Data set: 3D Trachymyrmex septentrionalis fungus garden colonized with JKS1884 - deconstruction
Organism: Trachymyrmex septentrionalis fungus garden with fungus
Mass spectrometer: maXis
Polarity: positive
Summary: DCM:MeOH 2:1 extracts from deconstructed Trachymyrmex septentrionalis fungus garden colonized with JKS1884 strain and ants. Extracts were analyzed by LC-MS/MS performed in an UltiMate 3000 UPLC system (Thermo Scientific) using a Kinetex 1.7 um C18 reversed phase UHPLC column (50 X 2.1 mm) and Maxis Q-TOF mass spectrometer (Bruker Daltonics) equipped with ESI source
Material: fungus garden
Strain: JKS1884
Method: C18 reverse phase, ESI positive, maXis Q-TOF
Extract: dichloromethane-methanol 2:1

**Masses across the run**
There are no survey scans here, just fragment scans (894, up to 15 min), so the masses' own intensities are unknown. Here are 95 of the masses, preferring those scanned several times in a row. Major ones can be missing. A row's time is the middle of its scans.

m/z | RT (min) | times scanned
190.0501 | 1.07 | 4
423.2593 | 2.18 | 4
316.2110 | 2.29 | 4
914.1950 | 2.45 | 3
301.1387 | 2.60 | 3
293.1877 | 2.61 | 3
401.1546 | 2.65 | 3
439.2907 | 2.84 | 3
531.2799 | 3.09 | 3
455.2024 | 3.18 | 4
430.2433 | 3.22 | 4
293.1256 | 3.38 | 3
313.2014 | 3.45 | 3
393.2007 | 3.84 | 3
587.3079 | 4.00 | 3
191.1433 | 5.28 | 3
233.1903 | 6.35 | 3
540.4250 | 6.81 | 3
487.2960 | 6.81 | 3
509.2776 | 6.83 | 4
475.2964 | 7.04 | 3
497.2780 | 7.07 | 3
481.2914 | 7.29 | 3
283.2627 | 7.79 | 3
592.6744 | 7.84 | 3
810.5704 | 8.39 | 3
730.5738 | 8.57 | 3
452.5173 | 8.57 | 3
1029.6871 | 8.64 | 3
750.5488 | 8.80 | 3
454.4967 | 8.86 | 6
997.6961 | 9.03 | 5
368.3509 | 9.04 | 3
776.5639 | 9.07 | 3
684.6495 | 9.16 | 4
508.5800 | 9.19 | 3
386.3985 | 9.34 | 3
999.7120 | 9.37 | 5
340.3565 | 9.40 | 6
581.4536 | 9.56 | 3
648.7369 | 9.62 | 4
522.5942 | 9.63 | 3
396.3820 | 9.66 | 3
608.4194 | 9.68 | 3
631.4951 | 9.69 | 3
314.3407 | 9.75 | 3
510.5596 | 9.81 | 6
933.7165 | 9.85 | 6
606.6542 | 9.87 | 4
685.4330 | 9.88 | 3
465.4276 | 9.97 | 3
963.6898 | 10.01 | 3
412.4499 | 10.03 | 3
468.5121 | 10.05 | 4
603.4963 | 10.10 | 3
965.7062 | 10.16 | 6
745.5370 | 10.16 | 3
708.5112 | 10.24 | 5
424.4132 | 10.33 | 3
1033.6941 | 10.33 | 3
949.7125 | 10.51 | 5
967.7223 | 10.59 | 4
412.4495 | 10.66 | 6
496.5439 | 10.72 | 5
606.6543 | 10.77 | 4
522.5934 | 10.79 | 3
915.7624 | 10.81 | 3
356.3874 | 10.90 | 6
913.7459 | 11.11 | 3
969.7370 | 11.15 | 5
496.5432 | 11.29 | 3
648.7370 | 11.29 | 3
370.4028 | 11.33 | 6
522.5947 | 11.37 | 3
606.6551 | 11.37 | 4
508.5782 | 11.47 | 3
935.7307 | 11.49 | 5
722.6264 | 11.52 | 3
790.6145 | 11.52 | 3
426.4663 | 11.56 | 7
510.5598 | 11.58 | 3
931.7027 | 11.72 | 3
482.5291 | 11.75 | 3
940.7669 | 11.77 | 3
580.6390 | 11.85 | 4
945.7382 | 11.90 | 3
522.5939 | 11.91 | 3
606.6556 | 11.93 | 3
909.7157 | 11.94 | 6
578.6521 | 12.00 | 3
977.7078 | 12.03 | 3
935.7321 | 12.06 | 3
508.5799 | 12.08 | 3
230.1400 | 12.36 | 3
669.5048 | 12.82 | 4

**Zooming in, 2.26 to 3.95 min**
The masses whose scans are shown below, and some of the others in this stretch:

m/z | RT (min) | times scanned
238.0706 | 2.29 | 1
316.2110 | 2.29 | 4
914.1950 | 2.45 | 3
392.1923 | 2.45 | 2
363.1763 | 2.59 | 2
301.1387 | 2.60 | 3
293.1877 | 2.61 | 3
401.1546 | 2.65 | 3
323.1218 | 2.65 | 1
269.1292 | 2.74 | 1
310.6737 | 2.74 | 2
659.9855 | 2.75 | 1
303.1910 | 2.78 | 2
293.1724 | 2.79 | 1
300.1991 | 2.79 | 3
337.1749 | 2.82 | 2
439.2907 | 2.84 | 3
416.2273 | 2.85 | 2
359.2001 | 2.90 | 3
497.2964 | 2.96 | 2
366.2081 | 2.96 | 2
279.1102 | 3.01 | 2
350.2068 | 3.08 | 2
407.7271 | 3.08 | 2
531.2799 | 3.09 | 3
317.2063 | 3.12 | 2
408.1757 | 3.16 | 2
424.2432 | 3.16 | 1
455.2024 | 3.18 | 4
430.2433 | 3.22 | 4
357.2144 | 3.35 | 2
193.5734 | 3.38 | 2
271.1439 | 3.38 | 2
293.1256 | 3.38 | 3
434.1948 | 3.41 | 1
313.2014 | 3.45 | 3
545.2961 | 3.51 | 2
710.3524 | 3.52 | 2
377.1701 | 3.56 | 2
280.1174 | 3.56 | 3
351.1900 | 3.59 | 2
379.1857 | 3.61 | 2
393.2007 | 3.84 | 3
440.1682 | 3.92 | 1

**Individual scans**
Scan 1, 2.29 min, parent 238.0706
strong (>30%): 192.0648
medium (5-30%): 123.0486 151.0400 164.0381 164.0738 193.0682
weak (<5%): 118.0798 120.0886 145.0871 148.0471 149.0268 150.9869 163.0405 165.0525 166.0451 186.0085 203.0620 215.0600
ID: Ion C11H12NO5+, likely [M+H]+ of C11H11NO5; structure open. This scan alone may not settle the call.
Assigned peaks: 192.0648 C10H10NO3+ (CH2O2 lost); 151.0400 C8H7O3+ (C3H5NO2 lost)

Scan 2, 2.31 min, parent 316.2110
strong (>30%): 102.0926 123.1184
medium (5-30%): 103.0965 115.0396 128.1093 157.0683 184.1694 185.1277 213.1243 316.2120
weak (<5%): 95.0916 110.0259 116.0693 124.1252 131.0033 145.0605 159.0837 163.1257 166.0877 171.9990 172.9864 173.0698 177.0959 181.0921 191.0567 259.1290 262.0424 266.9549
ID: The ion is C16H30NO5+. This scan alone may not settle the call.

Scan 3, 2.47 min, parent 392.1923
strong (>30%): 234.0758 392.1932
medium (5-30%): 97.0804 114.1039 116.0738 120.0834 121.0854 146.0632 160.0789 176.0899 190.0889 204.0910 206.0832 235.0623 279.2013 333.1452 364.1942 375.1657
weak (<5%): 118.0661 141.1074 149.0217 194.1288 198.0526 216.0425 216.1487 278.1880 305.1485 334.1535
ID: Ion C18H26N5O5+, likely [M+H]+ of C18H25N5O5; structure open.
Structure candidates for C18H25N5O5 [M+H]+, most likely first: Estatin A, N=C(N)NCCCCNC(=O)C(Cc1ccccc1)NC(=O)C1OC1C(=O)O (0.40); NCCCCN=C(N)NC(=O)C(Cc1ccccc1)NC(=O)C1OC1C(=O)O (0.14); none of these (0.46)
Assigned peaks: 392.1932 C18H26N5O5+ precursor; 375.1657 C18H23N4O5+ (NH3 lost); 333.1452 C17H21N2O5+ (CH5N3 lost); 234.0758 C12H12NO4+; 216.1487 C13H18N3+; 206.0832 C14H10N2+•; 194.1288 C10H16N3O+; 118.0661 C8H8N+

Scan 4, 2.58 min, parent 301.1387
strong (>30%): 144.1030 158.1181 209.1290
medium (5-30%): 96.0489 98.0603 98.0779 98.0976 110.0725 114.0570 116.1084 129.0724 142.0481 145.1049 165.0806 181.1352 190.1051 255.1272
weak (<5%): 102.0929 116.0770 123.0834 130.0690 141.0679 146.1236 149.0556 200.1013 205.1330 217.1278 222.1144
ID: Ion formula probably C13H21N2O6+.
Assigned peaks: 209.1290 C11H17N2O2+ (C2H4O4 lost); 205.1330 C12H17N2O+ (CH4O5 lost); 158.1181 C8H16NO2+; 149.0556 C4H9N2O4+; 144.1030 C7H14NO2+; 98.0603 C5H8NO+

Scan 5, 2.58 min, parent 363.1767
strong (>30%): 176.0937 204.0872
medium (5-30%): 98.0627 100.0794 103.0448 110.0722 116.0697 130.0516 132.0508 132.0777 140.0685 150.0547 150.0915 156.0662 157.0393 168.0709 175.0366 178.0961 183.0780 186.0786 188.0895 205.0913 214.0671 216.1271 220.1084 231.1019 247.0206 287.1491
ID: Ion formula probably C15H27N2O8+. This scan alone may not settle the call.
Assigned peaks: 287.1491 C14H23O6+ (CH4N2O2 lost); 231.1019 C14H15O3+; 204.0872 C8H14NO5+; 186.0786 C11H10N2O+•; 157.0393 C9H5N2O+; 156.0662 C7H10NO3+; 150.0915 C9H12NO+; 150.0547 C8H8NO2+

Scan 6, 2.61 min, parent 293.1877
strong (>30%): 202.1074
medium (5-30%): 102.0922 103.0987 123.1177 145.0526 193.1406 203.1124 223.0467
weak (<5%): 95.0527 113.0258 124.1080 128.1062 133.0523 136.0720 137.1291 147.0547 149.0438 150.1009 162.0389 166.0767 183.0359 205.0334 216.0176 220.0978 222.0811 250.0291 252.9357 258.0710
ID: By mass alone: 123.1177 C9H15+, 103.0987 C3H11N4+, 102.0922 C5H12NO+.

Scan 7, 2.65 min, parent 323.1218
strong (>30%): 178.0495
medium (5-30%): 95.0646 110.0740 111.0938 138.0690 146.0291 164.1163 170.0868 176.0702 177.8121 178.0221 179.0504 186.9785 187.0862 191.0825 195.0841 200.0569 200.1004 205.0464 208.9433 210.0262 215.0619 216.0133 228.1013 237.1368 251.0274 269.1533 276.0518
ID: Ion formula probably C15H19N2O6+. This scan alone may not settle the call.
Assigned peaks: 228.1013 C14H14NO2+ (CH5NO4 lost); 205.0464 C6H9N2O6+; 191.0825 C10H11N2O2+; 187.0862 C11H11N2O+; 178.0495 C9H8NO3+; 176.0702 C10H10NO2+

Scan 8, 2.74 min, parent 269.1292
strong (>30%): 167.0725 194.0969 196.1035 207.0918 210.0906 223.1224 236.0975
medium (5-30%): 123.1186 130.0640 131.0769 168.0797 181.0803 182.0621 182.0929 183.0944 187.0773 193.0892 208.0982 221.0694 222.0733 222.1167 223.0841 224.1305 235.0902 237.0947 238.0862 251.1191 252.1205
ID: Mass differences fit H2O to 251.1191, C2H5NO2 to 194.0969.

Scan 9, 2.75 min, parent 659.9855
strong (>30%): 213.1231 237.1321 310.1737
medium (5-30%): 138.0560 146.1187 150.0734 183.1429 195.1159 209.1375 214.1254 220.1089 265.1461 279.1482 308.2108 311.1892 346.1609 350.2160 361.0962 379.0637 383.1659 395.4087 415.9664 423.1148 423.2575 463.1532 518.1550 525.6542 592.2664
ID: By mass alone: 146.1187 C7H16NO2+, 138.0560 C7H8NO2+.

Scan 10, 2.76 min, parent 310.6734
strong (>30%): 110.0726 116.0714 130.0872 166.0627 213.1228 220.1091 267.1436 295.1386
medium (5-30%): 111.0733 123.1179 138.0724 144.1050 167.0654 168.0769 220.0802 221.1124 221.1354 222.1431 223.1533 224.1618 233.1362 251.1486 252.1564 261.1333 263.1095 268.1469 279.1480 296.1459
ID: Unknown.

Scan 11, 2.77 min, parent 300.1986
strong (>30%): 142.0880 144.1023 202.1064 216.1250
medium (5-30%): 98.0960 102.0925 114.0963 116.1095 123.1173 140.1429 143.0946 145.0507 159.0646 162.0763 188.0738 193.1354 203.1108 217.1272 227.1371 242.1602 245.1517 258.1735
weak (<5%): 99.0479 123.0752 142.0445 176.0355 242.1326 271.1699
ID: By mass alone: 144.1023 C7H14NO2+, 140.1429 C9H18N+, 123.1173 C9H15+, 98.0960 C6H12N+.

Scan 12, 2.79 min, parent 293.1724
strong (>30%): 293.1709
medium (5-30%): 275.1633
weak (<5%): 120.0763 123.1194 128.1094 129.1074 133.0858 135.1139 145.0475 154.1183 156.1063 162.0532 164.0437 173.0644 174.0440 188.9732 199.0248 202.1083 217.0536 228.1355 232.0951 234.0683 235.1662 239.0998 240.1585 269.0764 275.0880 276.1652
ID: The ion is C15H26NaO4+. This scan alone may not settle the call.
Assigned peaks: 293.1709 C15H26NaO4+ precursor; 275.1633 C15H24NaO3+ (H2O lost); 235.1662 C13H24NaO2+ (C2H2O2 lost); 145.0475 C4H10NaO4+

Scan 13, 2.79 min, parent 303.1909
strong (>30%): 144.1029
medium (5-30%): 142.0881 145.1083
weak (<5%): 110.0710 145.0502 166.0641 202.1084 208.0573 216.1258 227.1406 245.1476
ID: Ion C14H27N2O5+, likely [M+H]+ of C14H26N2O5; structure open.
Assigned peaks: 144.1029 C7H14NO2+

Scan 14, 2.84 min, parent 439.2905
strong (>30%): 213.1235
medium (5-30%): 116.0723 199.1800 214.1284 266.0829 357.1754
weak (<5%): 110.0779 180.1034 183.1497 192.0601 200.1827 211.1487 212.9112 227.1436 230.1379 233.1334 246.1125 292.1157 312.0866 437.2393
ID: [M+H]+ of C22H38N4O5; a weak lead is CCC(C)C(N)C(=O)NC(CC(C)C)C(=O)N1CCCC1C(=O)N1CCCC1C(=O)O or something close to it.
Structure candidates for C22H38N4O5 [M+H]+, most likely first: CCC(C)C(N)C(=O)NC(CC(C)C)C(=O)N1CCCC1C(=O)N1CCCC1C(=O)O (0.15); CCC(C)C(NC(=O)C(N)CC(C)C)C(=O)N1CCCC1C(=O)N1CCCC1C(=O)O (in silico) (0.06); CC(C)CC(N)C(=O)NC(CC(C)C)C(=O)N1CCCC1C(=O)N1CCCC1C(=O)O (in silico) (0.05); CCC(C)C(N)C(=O)NC(C(=O)N1CCCC1C(=O)N1CCCC1C(=O)O)C(C)CC (in silico) (0.04); none of these (0.70)
Assigned peaks: 213.1235 C10H17N2O3+; 199.1800 C11H23N2O+

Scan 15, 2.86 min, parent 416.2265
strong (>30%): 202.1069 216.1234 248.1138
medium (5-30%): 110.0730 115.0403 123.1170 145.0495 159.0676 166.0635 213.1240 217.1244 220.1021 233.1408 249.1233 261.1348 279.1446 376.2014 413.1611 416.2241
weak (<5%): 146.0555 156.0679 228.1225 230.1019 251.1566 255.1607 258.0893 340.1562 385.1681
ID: Ion C20H34NO8+, likely [M+H]+ of C20H33NO8; structure open. This scan alone may not settle the call.
Assigned peaks: 416.2241 C20H34NO8+ precursor; 279.1446 C12H23O7+; 261.1348 C12H21O6+; 248.1138 C10H18NO6+; 233.1408 C14H19NO2+•; 228.1225 C11H18NO4+; 216.1234 C10H18NO4+; 202.1069 C9H16NO4+; 166.0635 C9H10O3+•; 159.0676 C10H9NO+•; 145.0495 C6H9O4+; 123.1170 C9H15+

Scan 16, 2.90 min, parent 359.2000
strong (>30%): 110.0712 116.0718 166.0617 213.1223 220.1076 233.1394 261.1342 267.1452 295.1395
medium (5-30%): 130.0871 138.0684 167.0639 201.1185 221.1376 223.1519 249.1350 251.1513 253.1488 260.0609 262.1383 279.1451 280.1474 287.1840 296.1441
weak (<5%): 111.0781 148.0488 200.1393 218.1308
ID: By mass alone: 130.0871 C6H12NO2+, 110.0712 C5H8N3+. Often a marker: 110.0712 (histidine immonium); isomers are possible.

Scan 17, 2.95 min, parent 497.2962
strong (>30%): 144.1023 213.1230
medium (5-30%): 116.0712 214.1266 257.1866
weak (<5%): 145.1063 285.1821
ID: Ion formula probably C24H41N4O7+.
Assigned peaks: 257.1866 C13H25N2O3+; 213.1230 C10H17N2O3+; 144.1023 C7H14NO2+; 116.0712 C5H10NO2+

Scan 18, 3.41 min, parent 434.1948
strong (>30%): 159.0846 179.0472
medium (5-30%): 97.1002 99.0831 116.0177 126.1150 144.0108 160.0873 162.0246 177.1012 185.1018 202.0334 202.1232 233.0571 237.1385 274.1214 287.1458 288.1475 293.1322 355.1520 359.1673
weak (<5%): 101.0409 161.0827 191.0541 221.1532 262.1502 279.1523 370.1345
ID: Ion C18H32N3O7S+, likely [M+H]+ of C18H31N3O7S; structure open. Class: Carboxylic acids and derivatives. This scan alone may not settle the call.
Structure candidates for C18H31N3O7S [M+H]+, most likely first: CCCCCC(=O)CCSCC(NC(=O)CCC(N)C(=O)O)C(=O)NCC(=O)O (in silico) (0.18); none of these (0.82)
Assigned peaks: 370.1345 C17H24NO6S+; 293.1322 C15H21N2O2S+; 288.1475 C16H20N2O3+•; 287.1458 C16H21N3S+•; 279.1523 C15H23N2OS+; 274.1214 C11H20N3O3S+; 237.1385 C16H17N2+; 233.0571 C11H9N2O4+; 221.1532 C14H21O2+; 202.1232 C13H16NO+; 202.0334 C11H8NOS+; 162.0246 C8H6N2S+•; 159.0846 C8H15OS+; 144.0108 C5H6NO2S+

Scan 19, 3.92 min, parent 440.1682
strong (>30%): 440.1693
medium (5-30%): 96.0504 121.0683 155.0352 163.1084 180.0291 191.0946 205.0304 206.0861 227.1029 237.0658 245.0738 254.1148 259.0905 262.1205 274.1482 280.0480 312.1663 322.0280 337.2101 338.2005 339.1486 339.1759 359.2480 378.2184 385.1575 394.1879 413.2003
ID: The ion is C22H27NNaO7+. Another ion of the same compound would help confirm this.

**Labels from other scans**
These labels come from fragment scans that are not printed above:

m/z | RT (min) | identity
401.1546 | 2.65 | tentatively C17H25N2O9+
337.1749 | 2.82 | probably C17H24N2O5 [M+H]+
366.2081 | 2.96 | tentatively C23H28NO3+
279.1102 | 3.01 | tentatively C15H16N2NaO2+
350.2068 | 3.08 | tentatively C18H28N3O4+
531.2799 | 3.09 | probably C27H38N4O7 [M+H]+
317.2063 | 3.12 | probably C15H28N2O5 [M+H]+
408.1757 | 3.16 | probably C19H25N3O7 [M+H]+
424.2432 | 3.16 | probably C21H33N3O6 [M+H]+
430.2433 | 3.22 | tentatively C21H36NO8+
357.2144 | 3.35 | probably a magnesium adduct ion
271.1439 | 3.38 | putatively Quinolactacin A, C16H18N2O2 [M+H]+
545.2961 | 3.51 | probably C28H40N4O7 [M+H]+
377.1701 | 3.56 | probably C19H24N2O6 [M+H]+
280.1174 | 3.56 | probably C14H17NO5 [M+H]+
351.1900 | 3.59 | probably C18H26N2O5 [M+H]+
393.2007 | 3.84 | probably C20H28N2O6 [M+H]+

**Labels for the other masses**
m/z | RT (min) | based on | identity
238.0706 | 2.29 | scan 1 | probably C11H11NO5 [M+H]+
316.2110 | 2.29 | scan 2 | probably C16H30NO5+
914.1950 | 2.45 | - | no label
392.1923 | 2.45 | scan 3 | probably C18H25N5O5 [M+H]+
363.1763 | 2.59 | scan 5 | tentatively C15H27N2O8+
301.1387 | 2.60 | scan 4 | tentatively C13H21N2O6+
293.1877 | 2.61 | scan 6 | no label
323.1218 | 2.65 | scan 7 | tentatively C15H19N2O6+
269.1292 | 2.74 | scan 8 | no label
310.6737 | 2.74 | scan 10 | no label
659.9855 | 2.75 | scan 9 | no label
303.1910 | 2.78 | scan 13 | probably C14H26N2O5 [M+H]+
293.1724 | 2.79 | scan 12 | probably C15H26NaO4+
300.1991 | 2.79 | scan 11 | no label
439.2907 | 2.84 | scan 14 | tentatively CCC(C)C(N)C(=O)NC(CC(C)C)C(=O)N1CCCC1C(=O)N1CCCC1C(=O)O or an isomer, C22H38N4O5 [M+H]+
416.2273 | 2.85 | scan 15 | probably C20H33NO8 [M+H]+
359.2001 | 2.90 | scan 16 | no label
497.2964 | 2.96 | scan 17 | tentatively C24H41N4O7+
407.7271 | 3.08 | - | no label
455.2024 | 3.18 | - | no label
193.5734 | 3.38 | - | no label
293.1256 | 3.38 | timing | probably [M+Na]+ of the molecule that gives 271.1439 (putatively Quinolactacin A)
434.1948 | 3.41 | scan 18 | probably C18H31N3O7S [M+H]+
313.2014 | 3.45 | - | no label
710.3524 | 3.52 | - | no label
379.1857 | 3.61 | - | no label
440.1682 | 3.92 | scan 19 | probably C22H27NNaO7+

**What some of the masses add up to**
- At 3.38 min, 2 masses probably come from one molecule, putatively Quinolactacin A (C16H18N2O2): 271.1439 [M+H]+ and 293.1256 [M+Na]+.